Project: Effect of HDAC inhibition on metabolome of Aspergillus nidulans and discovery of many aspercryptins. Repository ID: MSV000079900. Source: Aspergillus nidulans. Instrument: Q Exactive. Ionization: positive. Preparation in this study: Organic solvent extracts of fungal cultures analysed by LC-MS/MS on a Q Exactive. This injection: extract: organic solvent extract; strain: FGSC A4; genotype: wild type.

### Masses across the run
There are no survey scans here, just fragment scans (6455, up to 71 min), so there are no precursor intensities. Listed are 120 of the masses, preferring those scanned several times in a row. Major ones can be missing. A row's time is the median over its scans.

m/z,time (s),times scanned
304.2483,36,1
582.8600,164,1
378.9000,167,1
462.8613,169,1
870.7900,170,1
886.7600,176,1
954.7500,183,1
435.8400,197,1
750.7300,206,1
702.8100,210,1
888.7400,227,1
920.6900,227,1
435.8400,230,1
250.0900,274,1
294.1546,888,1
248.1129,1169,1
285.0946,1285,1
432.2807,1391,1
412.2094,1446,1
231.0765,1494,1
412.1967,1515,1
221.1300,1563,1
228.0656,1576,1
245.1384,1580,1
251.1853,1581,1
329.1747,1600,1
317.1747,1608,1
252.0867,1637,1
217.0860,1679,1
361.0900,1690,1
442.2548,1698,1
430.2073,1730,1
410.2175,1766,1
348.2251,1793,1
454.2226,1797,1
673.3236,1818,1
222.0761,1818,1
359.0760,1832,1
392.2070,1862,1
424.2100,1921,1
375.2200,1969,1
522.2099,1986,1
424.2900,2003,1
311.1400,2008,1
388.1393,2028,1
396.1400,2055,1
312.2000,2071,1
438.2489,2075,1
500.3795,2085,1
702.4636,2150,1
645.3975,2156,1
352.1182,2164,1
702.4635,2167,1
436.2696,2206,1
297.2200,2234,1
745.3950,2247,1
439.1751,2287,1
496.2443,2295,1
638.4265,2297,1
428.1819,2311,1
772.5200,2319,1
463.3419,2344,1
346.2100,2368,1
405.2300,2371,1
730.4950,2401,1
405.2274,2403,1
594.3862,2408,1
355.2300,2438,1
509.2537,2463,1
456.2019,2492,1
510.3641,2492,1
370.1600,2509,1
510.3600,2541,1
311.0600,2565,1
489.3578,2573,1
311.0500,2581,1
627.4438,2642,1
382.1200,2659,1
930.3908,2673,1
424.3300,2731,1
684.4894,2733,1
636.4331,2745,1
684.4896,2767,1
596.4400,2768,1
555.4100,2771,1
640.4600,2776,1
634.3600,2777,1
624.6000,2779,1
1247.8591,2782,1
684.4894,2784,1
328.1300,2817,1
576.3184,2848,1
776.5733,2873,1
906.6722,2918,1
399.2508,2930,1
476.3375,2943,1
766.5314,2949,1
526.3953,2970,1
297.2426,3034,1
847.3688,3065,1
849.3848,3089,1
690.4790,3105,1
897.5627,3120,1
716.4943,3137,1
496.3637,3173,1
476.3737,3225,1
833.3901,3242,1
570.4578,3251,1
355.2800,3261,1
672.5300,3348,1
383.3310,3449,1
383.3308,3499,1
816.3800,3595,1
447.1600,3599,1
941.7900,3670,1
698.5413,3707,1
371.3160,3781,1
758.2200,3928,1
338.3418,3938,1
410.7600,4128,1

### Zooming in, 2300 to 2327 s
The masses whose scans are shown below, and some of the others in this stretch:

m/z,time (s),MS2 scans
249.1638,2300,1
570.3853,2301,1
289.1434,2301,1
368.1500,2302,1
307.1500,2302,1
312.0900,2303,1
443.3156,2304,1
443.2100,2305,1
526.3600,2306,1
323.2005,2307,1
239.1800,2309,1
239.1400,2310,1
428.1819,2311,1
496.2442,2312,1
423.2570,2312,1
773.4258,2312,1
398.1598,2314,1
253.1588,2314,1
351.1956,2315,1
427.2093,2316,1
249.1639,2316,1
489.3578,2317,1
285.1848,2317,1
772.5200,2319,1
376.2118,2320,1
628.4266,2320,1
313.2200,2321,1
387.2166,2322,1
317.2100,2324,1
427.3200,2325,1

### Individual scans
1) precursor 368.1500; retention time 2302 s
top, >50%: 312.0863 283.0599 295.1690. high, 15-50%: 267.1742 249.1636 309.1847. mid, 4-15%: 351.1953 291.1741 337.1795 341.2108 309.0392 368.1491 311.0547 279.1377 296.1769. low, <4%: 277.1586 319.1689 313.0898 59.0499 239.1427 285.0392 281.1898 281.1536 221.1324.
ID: Tentative composition C21H22NO5+. Estimated probability 0.60.
Peaks:
249.1636: C19H21+
279.1377: C19H19O2+ (loss of C2H3NO3)
283.0599: C16H11O5+ (loss of C5H11N)
312.0863: C17H14NO5+ (loss of C4H8)
368.1491: C21H22NO5+ (precursor)

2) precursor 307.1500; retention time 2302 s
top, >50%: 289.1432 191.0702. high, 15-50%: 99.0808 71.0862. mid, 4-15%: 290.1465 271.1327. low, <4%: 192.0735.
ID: By mass alone: 99.0808 C6H11O+, 71.0862 C5H11+.

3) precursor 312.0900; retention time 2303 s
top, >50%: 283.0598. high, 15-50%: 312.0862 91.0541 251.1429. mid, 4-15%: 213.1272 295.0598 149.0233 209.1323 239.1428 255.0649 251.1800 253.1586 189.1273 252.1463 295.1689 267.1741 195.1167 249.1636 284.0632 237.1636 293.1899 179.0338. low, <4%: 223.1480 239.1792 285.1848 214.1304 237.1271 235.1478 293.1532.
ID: Tentative composition C17H15ClN3O+.

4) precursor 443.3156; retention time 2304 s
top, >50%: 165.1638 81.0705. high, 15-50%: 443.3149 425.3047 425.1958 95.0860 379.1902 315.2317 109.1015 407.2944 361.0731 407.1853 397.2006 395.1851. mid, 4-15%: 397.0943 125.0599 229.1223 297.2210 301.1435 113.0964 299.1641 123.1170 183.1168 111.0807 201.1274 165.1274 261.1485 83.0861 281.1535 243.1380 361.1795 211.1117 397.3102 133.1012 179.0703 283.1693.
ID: Ion formula C28H43O4+; adduct and structure open. Estimated probability 0.99.
Peaks:
81.0705: C6H9+
83.0861: C6H11+
95.0860: C7H11+
109.1015: C8H13+
111.0807: C7H11O+
113.0964: C7H13O+
123.1170: C9H15+
125.0599: C7H9O2+
133.1012: C10H13+
165.1274: C11H17O+
165.1638: C12H21+
179.0703: C10H11O3+
183.1168: C14H15+
201.1274: C14H17O+
211.1117: C15H15O+
229.1223: C15H17O2+
243.1380: C16H19O2+
261.1485: C16H21O3+
283.1693: C19H23O2+
297.2210: C21H29O+
299.1641: C19H23O3+
301.1435: C18H21O4+
315.2317: C21H31O2+
397.3102: C27H41O2+ (loss of CH2O2)
407.2944: C28H39O2+ (loss of 2 H2O)
425.3047: C28H41O3+ (loss of H2O)
443.3149: C28H43O4+ (precursor)

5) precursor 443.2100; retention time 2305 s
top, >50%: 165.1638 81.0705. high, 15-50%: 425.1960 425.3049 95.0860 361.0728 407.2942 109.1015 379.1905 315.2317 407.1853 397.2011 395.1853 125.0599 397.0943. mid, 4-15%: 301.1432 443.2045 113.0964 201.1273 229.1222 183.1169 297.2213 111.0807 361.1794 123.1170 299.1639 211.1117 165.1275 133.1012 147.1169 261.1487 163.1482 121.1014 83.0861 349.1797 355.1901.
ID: By mass alone: 165.1638 C12H21+, 163.1482 C12H19+, 147.1169 C11H15+, 133.1012 C10H13+, 123.1170 C9H15+, 121.1014 C9H13+, 113.0964 C7H13O+, 111.0807 C7H11O+, 109.1015 C8H13+, 95.0860 C7H11+, 83.0861 C6H11+, 81.0705 C6H9+.

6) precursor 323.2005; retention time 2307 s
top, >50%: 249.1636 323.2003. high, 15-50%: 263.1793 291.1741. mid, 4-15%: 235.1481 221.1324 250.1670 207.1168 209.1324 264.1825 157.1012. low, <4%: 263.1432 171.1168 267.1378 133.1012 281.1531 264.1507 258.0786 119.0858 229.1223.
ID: Ion formula C22H27O2+; adduct and structure open. Estimated probability 0.94.
Peaks:
157.1012: C12H13+
207.1168: C16H15+
209.1324: C16H17+
221.1324: C17H17+
235.1481: C18H19+ (loss of C4H8O2)
249.1636: C19H21+ (loss of C3H6O2)
263.1793: C20H23+ (loss of C2H4O2)
291.1741: C21H23O+ (loss of CH4O)
323.2003: C22H27O2+ (precursor)

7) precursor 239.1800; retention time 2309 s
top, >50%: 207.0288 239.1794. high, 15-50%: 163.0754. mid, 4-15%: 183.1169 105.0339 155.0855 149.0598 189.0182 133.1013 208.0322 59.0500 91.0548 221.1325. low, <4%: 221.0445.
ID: Losses from the precursor: C4H8 to 183.1169. By mass alone: 155.0855 C12H11+, 133.1013 C10H13+, 91.0548 C7H7+.

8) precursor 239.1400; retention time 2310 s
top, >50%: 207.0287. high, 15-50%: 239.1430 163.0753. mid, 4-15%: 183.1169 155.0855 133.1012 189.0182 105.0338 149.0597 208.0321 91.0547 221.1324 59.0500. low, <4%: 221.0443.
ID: Tentative composition C12H19N2O3+. The call may need more than this one scan.

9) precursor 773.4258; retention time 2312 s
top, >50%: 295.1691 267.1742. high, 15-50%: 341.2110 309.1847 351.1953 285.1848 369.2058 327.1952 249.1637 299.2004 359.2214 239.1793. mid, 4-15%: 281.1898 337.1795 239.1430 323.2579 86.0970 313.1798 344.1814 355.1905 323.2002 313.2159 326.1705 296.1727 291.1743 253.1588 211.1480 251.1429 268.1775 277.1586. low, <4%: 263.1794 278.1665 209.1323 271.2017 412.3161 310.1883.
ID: Tentative composition C46H61O10+. Another ion of the same compound would help confirm this. Estimated probability 0.59.
Peaks:
211.1480: C16H19+
239.1430: C17H19O+
239.1793: C18H23+
249.1637: C19H21+
251.1429: C18H19O+
253.1588: C18H21O+
267.1742: C19H23O+
277.1586: C20H21O+
281.1898: C20H25O+
285.1848: C19H25O2+
291.1743: C21H23O+
295.1691: C20H23O2+
299.2004: C20H27O2+
309.1847: C21H25O2+
313.1798: C20H25O3+
313.2159: C21H29O2+
323.2002: C22H27O2+
323.2579: C20H35O3+
327.1952: C21H27O3+
337.1795: C22H25O3+
341.2110: C22H29O3+
351.1953: C23H27O3+
355.1905: C22H27O4+
359.2214: C22H31O4+
369.2058: C23H29O4+

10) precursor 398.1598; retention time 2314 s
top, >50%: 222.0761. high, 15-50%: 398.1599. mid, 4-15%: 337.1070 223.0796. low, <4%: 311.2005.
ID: C22H24NO6+; most likely C22H23NO6 as [M+H]+. No structure assigned. Estimated probability 0.84.
Peaks:
222.0761: C11H12NO4+
337.1070: C20H17O5+ (loss of C2H7NO)
398.1599: C22H24NO6+ (precursor)

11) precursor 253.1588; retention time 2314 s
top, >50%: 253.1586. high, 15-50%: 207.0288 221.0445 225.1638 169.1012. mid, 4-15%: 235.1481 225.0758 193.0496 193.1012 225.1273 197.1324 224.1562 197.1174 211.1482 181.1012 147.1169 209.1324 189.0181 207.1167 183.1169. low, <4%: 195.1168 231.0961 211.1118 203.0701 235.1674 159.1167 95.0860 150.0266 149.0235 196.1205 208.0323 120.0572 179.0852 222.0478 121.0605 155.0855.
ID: Ion formula C18H21O+; adduct and structure open.

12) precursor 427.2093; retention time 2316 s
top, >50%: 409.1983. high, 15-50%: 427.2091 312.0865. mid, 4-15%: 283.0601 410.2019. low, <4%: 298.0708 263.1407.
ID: C23H32NaO6+; most likely C23H32O6 as [M+Na]+. No structure assigned. Estimated probability 0.94.
Peaks:
409.1983: C23H30NaO5+ (loss of H2O)
427.2091: C23H32NaO6+ (precursor)

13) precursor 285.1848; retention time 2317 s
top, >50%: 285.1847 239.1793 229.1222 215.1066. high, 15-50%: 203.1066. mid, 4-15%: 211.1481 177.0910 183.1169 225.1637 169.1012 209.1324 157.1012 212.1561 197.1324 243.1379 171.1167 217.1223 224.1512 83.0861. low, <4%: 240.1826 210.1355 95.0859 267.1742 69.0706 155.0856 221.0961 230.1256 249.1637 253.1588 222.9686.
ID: Ion formula C19H25O2+; adduct and structure open. Estimated probability 1.00.
Peaks:
69.0706: C5H9+
83.0861: C6H11+
95.0859: C7H11+
155.0856: C12H11+
157.1012: C12H13+
169.1012: C13H13+
171.1167: C13H15+
177.0910: C11H13O2+
183.1169: C14H15+
197.1324: C15H17+ (loss of C4H8O2)
203.1066: C13H15O2+ (loss of C6H10)
209.1324: C16H17+ (loss of C3H8O2)
211.1481: C16H19+ (loss of C3H6O2)
215.1066: C14H15O2+ (loss of C5H10)
217.1223: C14H17O2+ (loss of C5H8)
225.1637: C17H21+ (loss of C2H4O2)
229.1222: C15H17O2+ (loss of C4H8)
239.1793: C18H23+ (loss of CH2O2)
243.1379: C16H19O2+ (loss of C3H6)
267.1742: C19H23O+ (loss of H2O)
285.1847: C19H25O2+ (precursor)

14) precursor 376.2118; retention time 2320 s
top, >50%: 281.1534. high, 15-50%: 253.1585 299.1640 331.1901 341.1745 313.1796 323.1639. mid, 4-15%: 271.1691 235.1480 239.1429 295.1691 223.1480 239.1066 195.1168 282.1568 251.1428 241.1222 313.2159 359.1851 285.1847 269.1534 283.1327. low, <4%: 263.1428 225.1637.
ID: Ion formula C21H30NO5+; adduct and structure open. Estimated probability 0.99.
Peaks:
195.1168: C15H15+
223.1480: C17H19+
235.1480: C18H19+
239.1429: C17H19O+
241.1222: C16H17O2+
251.1428: C18H19O+
253.1585: C18H21O+
269.1534: C18H21O2+
271.1691: C18H23O2+
281.1534: C19H21O2+
283.1327: C18H19O3+
285.1847: C19H25O2+ (loss of C2H5NO3)
295.1691: C20H23O2+
299.1640: C19H23O3+ (loss of C2H7NO2)
313.1796: C20H25O3+ (loss of CH5NO2)
323.1639: C21H23O3+ (loss of 2 H2O + NH3)
331.1901: C20H27O4+ (loss of CH3NO)
341.1745: C21H25O4+ (loss of H2O + NH3)
359.1851: C21H27O5+ (loss of NH3)

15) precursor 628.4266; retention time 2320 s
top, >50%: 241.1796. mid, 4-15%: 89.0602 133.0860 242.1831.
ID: C30H62NO12+; most likely C30H58O12 as [M+NH4]+. No structure assigned. Estimated probability 0.85.
Peaks:
89.0602: C4H9O2+
133.0860: C6H13O3+
241.1796: C14H25O3+

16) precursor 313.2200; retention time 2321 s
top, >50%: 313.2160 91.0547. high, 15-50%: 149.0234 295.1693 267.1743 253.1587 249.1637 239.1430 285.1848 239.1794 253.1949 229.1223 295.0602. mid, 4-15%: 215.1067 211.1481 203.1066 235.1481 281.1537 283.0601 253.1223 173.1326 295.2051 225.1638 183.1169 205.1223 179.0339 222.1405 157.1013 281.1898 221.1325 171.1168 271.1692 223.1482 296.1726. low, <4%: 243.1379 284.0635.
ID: By mass alone: 91.0547 C7H7+. Possible markers: 91.0547 (benzyl or tropylium).

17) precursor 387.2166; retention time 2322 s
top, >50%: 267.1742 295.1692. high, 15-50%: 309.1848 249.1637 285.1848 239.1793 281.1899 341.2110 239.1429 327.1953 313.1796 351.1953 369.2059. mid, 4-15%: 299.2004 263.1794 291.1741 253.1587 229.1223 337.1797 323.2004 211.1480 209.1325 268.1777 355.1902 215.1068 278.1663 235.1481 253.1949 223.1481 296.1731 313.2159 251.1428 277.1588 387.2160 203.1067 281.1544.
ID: Ion formula C23H31O5+; adduct and structure open. Estimated probability 1.00.
Peaks:
203.1067: C13H15O2+
209.1325: C16H17+
211.1480: C16H19+
215.1068: C14H15O2+
223.1481: C17H19+
229.1223: C15H17O2+
235.1481: C18H19+
239.1429: C17H19O+
239.1793: C18H23+
249.1637: C19H21+
251.1428: C18H19O+
253.1587: C18H21O+
253.1949: C19H25+
263.1794: C20H23+
267.1742: C19H23O+
277.1588: C20H21O+
281.1544: C19H21O2+
281.1899: C20H25O+
285.1848: C19H25O2+
291.1741: C21H23O+
295.1692: C20H23O2+ (loss of C3H8O3)
299.2004: C20H27O2+ (loss of C3H4O3)
309.1848: C21H25O2+ (loss of C2H6O3)
313.1796: C20H25O3+ (loss of C3H6O2)
313.2159: C21H29O2+ (loss of C2H2O3)
323.2004: C22H27O2+ (loss of CH2O2 + H2O)
327.1953: C21H27O3+ (loss of C2H4O2)
337.1797: C22H25O3+
341.2110: C22H29O3+ (loss of CH2O2)
351.1953: C23H27O3+ (loss of 2 H2O)
355.1902: C22H27O4+ (loss of CH4O)
369.2059: C23H29O4+ (loss of H2O)
387.2160: C23H31O5+ (precursor)

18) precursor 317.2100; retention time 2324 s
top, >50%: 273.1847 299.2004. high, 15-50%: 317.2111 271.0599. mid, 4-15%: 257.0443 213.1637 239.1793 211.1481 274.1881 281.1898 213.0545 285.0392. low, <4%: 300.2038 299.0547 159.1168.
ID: Ion formula C20H29O3+; adduct and structure open. Estimated probability 0.99.
Peaks:
211.1481: C16H19+
213.1637: C16H21+
239.1793: C18H23+ (loss of C2H6O3)
273.1847: C18H25O2+ (loss of C2H4O)
281.1898: C20H25O+ (loss of 2 H2O)
299.2004: C20H27O2+ (loss of H2O)
317.2111: C20H29O3+ (precursor)

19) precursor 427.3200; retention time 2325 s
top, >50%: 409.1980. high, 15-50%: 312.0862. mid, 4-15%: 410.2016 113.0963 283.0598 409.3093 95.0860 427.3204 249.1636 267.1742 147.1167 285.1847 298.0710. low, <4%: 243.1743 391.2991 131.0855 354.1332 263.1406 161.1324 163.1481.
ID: Tentative composition C28H43O3+. Another ion of the same compound would help confirm this. Some main peaks are unassigned, so the spectrum may be mixed.

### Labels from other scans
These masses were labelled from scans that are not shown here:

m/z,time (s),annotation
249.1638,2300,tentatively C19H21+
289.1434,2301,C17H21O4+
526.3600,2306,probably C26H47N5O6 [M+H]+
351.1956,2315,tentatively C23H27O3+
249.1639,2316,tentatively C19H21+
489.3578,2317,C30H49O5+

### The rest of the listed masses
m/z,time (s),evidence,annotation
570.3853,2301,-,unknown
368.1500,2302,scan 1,tentatively C21H22NO5+
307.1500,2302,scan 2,unknown
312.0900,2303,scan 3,tentatively C17H15ClN3O+
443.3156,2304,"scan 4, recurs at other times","C28H43O4+ (perhaps background, or a peak's tail)"
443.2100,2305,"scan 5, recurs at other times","unknown (perhaps background, or a peak's tail)"
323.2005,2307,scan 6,C22H27O2+
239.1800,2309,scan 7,unknown
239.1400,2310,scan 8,tentatively C12H19N2O3+
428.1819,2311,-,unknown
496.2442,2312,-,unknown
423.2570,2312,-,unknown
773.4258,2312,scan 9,tentatively C46H61O10+
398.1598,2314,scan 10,probably C22H23NO6 [M+H]+
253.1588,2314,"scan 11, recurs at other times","probably C18H21O+ (perhaps background, or a peak's tail)"
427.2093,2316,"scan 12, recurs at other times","probably C23H32O6 [M+Na]+ (perhaps background, or a peak's tail)"
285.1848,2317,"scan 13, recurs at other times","C19H25O2+ (perhaps background, or a peak's tail)"
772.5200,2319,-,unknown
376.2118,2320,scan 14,C21H30NO5+
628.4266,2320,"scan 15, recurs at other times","probably C30H58O12 [M+NH4]+ (perhaps background, or a peak's tail)"
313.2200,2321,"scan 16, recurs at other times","unknown (perhaps background, or a peak's tail)"
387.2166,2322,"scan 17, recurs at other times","C23H31O5+ (perhaps background, or a peak's tail)"
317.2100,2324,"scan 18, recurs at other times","C20H29O3+ (perhaps background, or a peak's tail)"
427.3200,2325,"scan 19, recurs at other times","tentatively C28H43O3+ (the spectrum may be mixed) (perhaps background, or a peak's tail)"